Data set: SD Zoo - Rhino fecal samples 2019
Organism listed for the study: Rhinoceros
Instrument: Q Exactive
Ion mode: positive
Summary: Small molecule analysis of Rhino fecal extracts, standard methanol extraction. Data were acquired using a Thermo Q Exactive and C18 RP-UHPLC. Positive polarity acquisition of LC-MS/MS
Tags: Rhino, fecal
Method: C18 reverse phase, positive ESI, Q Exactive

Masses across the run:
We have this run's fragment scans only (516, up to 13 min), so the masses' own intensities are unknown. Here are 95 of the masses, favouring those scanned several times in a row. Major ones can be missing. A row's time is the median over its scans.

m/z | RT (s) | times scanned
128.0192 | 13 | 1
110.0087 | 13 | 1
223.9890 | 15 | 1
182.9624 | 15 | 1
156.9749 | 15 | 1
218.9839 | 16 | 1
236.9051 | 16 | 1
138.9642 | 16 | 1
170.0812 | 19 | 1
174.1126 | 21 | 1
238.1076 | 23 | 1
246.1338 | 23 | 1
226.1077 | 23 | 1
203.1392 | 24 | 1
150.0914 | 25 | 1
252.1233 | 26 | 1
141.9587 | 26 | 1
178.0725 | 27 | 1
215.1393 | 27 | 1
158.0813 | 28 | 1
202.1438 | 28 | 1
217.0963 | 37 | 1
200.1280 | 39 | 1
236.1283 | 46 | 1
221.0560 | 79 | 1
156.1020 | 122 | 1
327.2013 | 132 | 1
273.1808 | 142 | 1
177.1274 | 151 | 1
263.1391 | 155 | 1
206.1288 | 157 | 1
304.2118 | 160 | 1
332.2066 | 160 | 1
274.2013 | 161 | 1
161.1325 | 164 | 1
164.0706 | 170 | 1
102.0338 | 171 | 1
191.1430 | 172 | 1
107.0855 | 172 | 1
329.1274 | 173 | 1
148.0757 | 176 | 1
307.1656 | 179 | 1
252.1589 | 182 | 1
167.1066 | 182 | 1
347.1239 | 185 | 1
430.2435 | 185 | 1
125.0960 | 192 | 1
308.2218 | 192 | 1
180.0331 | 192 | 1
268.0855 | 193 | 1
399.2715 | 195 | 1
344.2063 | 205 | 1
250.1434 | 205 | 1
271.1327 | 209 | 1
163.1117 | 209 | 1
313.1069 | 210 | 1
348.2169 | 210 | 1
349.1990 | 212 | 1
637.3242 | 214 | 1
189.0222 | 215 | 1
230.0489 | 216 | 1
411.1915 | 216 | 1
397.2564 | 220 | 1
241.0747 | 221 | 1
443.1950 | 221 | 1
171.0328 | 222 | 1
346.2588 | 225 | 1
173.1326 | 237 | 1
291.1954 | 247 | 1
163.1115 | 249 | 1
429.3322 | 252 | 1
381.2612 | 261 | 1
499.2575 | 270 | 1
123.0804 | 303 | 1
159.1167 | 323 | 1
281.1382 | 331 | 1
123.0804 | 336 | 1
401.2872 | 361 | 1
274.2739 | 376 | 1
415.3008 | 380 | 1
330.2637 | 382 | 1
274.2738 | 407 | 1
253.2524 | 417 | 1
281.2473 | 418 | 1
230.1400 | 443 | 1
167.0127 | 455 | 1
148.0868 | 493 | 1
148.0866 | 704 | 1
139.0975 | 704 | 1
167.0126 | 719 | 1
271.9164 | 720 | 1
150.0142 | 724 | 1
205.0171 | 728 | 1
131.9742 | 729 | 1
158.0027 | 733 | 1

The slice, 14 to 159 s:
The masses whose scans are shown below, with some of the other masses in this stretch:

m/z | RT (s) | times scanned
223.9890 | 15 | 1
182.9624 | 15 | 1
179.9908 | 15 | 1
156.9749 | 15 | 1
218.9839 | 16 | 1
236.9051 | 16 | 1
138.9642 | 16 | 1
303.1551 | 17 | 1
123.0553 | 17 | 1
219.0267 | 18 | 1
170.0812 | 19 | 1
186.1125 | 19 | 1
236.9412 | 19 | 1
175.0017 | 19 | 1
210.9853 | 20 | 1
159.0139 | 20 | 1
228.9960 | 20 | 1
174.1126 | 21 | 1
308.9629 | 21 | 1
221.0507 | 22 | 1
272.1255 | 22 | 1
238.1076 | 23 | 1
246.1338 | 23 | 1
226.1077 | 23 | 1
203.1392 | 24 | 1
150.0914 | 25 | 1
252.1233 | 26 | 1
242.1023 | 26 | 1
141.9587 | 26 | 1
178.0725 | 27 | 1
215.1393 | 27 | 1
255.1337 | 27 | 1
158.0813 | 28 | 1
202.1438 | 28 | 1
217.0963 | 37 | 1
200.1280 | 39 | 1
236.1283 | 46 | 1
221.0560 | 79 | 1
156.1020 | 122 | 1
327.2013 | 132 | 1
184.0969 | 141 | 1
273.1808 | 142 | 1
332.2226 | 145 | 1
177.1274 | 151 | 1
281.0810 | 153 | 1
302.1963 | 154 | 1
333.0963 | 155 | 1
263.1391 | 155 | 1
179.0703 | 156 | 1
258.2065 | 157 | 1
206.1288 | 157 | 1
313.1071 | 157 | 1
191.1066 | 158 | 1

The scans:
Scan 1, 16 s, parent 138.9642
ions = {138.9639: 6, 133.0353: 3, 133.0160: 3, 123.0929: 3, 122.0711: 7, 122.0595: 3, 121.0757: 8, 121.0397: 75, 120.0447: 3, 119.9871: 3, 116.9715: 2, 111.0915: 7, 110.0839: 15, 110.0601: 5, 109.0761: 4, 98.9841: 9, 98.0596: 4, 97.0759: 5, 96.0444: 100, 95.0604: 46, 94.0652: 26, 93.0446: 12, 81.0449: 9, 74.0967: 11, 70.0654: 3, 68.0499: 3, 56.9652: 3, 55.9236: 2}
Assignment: Formula: undetermined. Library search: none.

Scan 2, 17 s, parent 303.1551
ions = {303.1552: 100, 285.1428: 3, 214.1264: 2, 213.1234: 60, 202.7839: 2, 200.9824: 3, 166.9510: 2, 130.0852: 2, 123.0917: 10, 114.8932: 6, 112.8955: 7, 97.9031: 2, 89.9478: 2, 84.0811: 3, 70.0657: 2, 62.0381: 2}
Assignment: The ion is C13H23N2O6+. A better scan would help confirm this.
Fragment ions: 303.1552 precursor; 213.1234 C10H17N2O3+ (loss of C3H6O3); 123.0917 C7H11N2+ (loss of C6H12O6); 84.0811 C5H10N+; 70.0657 C4H8N+

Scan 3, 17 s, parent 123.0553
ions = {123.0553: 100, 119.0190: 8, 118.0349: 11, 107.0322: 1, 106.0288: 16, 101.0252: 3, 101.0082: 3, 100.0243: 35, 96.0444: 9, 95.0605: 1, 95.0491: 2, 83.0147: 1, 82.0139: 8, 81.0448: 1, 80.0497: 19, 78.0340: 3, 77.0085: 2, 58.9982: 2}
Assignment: [M+H]+ of C6H6N2O, probably Nicotinamide, NC(=O)c1cccnc1.

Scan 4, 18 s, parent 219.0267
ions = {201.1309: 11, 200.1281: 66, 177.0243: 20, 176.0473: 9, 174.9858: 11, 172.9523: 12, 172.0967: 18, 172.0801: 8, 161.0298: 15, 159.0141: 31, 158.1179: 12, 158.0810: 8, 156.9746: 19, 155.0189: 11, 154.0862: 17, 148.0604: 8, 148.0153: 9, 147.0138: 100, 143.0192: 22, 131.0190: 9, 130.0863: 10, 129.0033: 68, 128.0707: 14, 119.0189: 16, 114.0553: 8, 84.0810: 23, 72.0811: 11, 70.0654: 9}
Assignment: Small ions: 114.0553 C5H8NO2+, 70.0654 C4H8N+. Formula: undetermined. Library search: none.

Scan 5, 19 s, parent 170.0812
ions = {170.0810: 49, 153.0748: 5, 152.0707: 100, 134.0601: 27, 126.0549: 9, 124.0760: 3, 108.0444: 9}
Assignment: [M+H]+ of C8H11NO3, probably pyridoxine, Cc1ncc(CO)c(CO)c1O. Class: Pyridines and derivatives.
Fragment ions: 170.0810 precursor; 152.0707 C8H10NO2+ (loss of H2O); 134.0601 C8H8NO+ (loss of 2 H2O); 126.0549 C6H8NO2+ (loss of C2H4O); 108.0444 C6H6NO+ (loss of C2H6O2)
Ranked candidates for C8H11NO3 [M+H]+: pyridoxine, Cc1ncc(CO)c(CO)c1O: 0.80; something else: 0.20

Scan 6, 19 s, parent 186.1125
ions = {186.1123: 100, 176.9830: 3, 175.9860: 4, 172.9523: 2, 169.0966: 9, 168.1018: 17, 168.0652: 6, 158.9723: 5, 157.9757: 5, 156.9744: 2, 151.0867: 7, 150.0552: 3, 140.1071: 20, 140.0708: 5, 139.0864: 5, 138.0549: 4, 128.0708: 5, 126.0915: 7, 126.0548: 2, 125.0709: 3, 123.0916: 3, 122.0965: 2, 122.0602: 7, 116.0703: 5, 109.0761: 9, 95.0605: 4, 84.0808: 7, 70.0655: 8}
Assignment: C9H16NO3+; most likely C9H15NO3 as [M+H]+. No structure assigned.
Fragment ions: 186.1123 precursor; 168.1018 C9H14NO2+ (loss of H2O); 140.1071 C8H14NO+ (loss of CH2O2); 140.0708 C7H10NO2+ (loss of C2H6O); 138.0549 C7H8NO2+; 128.0708 C6H10NO2+ (loss of C3H6O); 126.0915 C7H12NO+ (loss of C2H4O2); 126.0548 C6H8NO2+ (loss of C3H8O); 122.0965 C8H12N+ (loss of CH2O2 + H2O); 122.0602 C7H8NO+; 116.0703 C5H10NO2+ (loss of C4H6O); 84.0808 C5H10N+ (loss of C4H6O3); 70.0655 C4H8N+ (loss of C5H8O3)

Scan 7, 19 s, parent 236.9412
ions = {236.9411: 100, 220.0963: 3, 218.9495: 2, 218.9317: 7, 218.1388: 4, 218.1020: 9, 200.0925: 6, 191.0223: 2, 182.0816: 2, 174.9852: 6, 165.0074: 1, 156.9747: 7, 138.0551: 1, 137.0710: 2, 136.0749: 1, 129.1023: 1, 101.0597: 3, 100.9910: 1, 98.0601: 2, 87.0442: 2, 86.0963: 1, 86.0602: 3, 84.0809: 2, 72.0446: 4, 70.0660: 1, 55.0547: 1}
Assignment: Likely inorganic or metal-containing ion. A better scan would help confirm this.

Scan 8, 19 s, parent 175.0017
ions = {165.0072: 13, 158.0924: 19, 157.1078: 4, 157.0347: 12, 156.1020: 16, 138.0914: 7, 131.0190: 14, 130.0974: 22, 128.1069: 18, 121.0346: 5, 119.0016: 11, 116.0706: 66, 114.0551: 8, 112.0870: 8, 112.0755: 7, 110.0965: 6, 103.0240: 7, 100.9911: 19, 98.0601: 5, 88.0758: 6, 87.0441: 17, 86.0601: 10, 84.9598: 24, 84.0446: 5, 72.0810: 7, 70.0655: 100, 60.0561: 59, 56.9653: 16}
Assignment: Formula: undetermined. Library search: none.

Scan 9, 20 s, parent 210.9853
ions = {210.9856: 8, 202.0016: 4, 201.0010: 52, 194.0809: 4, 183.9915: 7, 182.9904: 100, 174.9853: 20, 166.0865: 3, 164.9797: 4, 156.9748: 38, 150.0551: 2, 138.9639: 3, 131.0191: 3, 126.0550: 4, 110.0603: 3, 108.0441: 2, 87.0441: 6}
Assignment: Mass differences fit CO to 182.9904. Formula: undetermined. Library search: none.

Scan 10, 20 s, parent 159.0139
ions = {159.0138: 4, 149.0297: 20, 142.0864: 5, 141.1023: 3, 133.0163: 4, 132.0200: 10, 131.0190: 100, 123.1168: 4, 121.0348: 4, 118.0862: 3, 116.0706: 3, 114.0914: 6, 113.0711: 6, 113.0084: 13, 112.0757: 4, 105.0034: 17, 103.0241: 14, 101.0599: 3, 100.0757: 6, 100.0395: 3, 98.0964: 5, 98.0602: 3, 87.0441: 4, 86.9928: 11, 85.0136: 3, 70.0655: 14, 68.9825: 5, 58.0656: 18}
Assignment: Mass differences fit CO to 131.0190, CH2O2 to 113.0084. Formula: undetermined. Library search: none.

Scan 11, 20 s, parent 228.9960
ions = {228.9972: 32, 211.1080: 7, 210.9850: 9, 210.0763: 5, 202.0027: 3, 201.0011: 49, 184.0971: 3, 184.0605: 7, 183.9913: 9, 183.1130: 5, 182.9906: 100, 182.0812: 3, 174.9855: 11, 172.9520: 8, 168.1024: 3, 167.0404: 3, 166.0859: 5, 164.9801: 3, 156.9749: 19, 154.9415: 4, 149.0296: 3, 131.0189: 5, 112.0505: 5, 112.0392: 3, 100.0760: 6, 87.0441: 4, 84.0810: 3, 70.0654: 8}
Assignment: Mass differences fit CO to 201.0011, CH2O2 to 182.9906. Formula: undetermined. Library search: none.

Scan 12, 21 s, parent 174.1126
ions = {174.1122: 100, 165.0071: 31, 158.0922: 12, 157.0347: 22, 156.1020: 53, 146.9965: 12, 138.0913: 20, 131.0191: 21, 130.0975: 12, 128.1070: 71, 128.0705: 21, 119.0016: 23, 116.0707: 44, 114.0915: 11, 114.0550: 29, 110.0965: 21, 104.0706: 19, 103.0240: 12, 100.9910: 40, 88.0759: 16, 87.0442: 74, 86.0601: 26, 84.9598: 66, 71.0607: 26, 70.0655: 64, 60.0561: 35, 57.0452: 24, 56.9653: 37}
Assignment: C8H16NO3+; most likely C8H15NO3 as [M+H]+. No structure assigned.
Fragment ions: 174.1122 precursor; 156.1020 C8H14NO2+ (loss of H2O); 138.0913 C8H12NO+ (loss of 2 H2O); 128.1070 C7H14NO+ (loss of CH2O2); 128.0705 C6H10NO2+ (loss of C2H6O); 116.0707 C5H10NO2+ (loss of C3H6O); 114.0915 C6H12NO+ (loss of C2H4O2); 114.0550 C5H8NO2+ (loss of C3H8O); 110.0965 C7H12N+ (loss of CH2O2 + H2O); 104.0706 C4H10NO2+ (loss of C4H6O); 88.0759 C4H10NO+ (loss of C4H6O2); 87.0442 C4H7O2+ (loss of C4H9NO); 86.0601 C4H8NO+ (loss of C4H8O2); 70.0655 C4H8N+ (loss of C4H8O3)

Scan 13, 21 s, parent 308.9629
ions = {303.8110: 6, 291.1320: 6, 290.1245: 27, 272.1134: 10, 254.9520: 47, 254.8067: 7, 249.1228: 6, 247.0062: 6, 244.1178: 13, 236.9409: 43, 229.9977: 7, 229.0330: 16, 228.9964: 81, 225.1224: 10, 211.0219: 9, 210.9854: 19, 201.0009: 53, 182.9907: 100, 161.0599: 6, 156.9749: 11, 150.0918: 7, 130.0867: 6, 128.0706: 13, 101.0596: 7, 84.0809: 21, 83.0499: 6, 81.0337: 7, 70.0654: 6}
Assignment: Mass differences fit HPO3 to 228.9964, H3PO4 to 210.9854. Small ions: 101.0596 C5H9O2+, 84.0809 C5H10N+, 81.0337 C5H5O+, 70.0654 C4H8N+. Formula: undetermined. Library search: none.

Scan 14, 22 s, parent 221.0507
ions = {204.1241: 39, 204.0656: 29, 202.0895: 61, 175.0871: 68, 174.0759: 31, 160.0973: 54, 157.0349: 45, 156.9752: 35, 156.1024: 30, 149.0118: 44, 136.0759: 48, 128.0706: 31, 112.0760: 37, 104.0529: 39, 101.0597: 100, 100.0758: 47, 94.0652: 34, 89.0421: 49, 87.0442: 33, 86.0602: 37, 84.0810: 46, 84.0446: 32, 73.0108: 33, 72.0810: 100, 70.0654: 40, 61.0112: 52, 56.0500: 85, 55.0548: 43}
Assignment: Mass differences fit CH2O2 + H2O to 157.0349. Small ions: 94.0652 C6H8N+. Formula: undetermined. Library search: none.

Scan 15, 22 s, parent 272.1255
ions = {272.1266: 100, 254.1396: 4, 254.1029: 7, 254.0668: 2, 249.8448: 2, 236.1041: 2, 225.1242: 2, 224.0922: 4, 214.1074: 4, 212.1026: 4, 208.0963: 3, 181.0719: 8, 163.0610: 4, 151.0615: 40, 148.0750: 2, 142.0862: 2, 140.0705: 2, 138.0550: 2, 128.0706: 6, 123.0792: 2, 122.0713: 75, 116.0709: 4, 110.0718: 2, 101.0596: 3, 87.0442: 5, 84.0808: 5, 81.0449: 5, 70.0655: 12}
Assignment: Ion formula probably C11H23KNO4+. This ion alone may not settle the call.

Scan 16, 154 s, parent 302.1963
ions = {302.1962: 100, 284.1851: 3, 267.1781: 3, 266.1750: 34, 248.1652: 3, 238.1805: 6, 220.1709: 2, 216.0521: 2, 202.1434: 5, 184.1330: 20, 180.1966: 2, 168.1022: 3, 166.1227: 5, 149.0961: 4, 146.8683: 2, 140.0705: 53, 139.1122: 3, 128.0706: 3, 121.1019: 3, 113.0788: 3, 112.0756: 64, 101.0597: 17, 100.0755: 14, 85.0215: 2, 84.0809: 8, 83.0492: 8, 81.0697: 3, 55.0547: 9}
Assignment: The ion is C15H28NO5+.
Fragment ions: 302.1962 precursor; 284.1851 C15H26NO4+ (loss of H2O); 266.1750 C15H24NO3+ (loss of 2 H2O); 248.1652 C15H22NO2+ (loss of 3 H2O); 238.1805 C14H24NO2+ (loss of CH2O2 + H2O); 202.1434 C10H20NO3+ (loss of C5H8O2); 184.1330 C10H18NO2+ (loss of C5H10O3); 168.1022 C9H14NO2+ (loss of C6H14O3); 166.1227 C10H16NO+ (loss of C5H12O4); 149.0961 C10H13O+; 140.0705 C7H10NO2+ (loss of C8H18O3); 128.0706 C6H10NO2+ (loss of C9H18O3); 121.1019 C9H13+ (loss of C6H15NO5); 112.0756 C6H10NO+ (loss of C9H18O4); 101.0597 C5H9O2+; 100.0755 C5H10NO+; 84.0809 C5H10N+; 83.0492 C5H7O+; 81.0697 C6H9+; 55.0547 C4H7+

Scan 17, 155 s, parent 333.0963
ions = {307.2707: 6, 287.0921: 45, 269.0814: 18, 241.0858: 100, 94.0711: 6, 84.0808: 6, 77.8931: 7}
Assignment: C17H17O7+; most likely C17H16O7 as [M+H]+. No structure assigned.
Fragment ions: 287.0921 C16H15O5+ (loss of CH2O2); 269.0814 C16H13O4+ (loss of CH2O2 + H2O); 241.0858 C15H13O3+ (loss of C2H4O4)

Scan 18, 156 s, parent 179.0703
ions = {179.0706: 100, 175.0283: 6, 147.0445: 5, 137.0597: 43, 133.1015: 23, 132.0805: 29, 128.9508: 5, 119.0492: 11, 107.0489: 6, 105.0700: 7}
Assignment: The ion is C10H11O3+.
Fragment ions: 179.0706 precursor; 147.0445 C9H7O2+ (loss of CH4O); 137.0597 C8H9O2+ (loss of C2H2O); 119.0492 C8H7O+ (loss of C2H4O2); 107.0489 C7H7O+ (loss of C3H4O2); 105.0700 C8H9+ (loss of C2H2O3)

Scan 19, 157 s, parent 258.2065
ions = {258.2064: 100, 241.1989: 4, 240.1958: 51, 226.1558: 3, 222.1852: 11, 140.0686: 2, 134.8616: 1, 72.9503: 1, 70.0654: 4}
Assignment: C14H28NO3+; most likely C14H27NO3 as [M+H]+. No structure assigned.
Fragment ions: 258.2064 precursor; 240.1958 C14H26NO2+ (loss of H2O); 222.1852 C14H24NO+ (loss of 2 H2O); 70.0654 C4H8N+ (loss of C10H20O3)
Ranked candidates for C14H27NO3 [M+H]+: CC1NC(CCCCCCCC(=O)O)CCC1O: 0.21; something else: 0.79

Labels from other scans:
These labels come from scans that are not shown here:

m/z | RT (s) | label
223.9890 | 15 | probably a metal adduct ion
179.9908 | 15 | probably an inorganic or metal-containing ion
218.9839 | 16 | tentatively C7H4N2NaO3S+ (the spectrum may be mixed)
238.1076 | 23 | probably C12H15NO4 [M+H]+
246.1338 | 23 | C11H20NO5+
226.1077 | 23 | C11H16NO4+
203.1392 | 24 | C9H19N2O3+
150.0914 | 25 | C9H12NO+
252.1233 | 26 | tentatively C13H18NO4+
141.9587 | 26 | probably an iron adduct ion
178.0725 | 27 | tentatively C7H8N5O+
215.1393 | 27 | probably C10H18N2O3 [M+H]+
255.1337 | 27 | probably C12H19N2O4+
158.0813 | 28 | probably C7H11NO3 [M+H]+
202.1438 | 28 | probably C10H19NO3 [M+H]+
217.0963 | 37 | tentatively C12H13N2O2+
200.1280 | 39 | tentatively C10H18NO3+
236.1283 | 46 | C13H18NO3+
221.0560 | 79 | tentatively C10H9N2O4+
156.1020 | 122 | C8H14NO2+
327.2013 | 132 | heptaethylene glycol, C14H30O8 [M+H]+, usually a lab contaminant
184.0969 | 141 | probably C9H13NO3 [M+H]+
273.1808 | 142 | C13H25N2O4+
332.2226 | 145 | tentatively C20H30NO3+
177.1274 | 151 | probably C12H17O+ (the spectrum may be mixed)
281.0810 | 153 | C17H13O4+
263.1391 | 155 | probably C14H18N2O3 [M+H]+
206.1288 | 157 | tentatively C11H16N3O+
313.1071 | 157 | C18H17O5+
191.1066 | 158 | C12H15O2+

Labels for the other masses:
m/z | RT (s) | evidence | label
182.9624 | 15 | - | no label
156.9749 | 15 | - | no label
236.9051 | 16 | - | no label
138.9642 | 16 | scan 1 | no label
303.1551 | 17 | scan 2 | probably C13H23N2O6+
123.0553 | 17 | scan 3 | likely Nicotinamide, C6H6N2O [M+H]+
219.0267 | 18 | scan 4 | no label
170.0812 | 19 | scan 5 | likely pyridoxine, C8H11NO3 [M+H]+
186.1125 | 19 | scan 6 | probably C9H15NO3 [M+H]+
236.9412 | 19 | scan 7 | probably an inorganic or metal-containing ion
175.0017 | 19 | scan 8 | no label
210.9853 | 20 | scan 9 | no label
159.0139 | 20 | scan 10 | no label
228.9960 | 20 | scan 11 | no label
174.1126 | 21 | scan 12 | probably C8H15NO3 [M+H]+
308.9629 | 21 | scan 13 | no label
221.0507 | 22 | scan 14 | no label
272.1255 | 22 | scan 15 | tentatively C11H23KNO4+
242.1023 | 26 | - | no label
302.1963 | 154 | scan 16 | C15H28NO5+
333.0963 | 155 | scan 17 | probably C17H16O7 [M+H]+
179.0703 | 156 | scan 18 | C10H11O3+
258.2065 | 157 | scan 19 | probably C14H27NO3 [M+H]+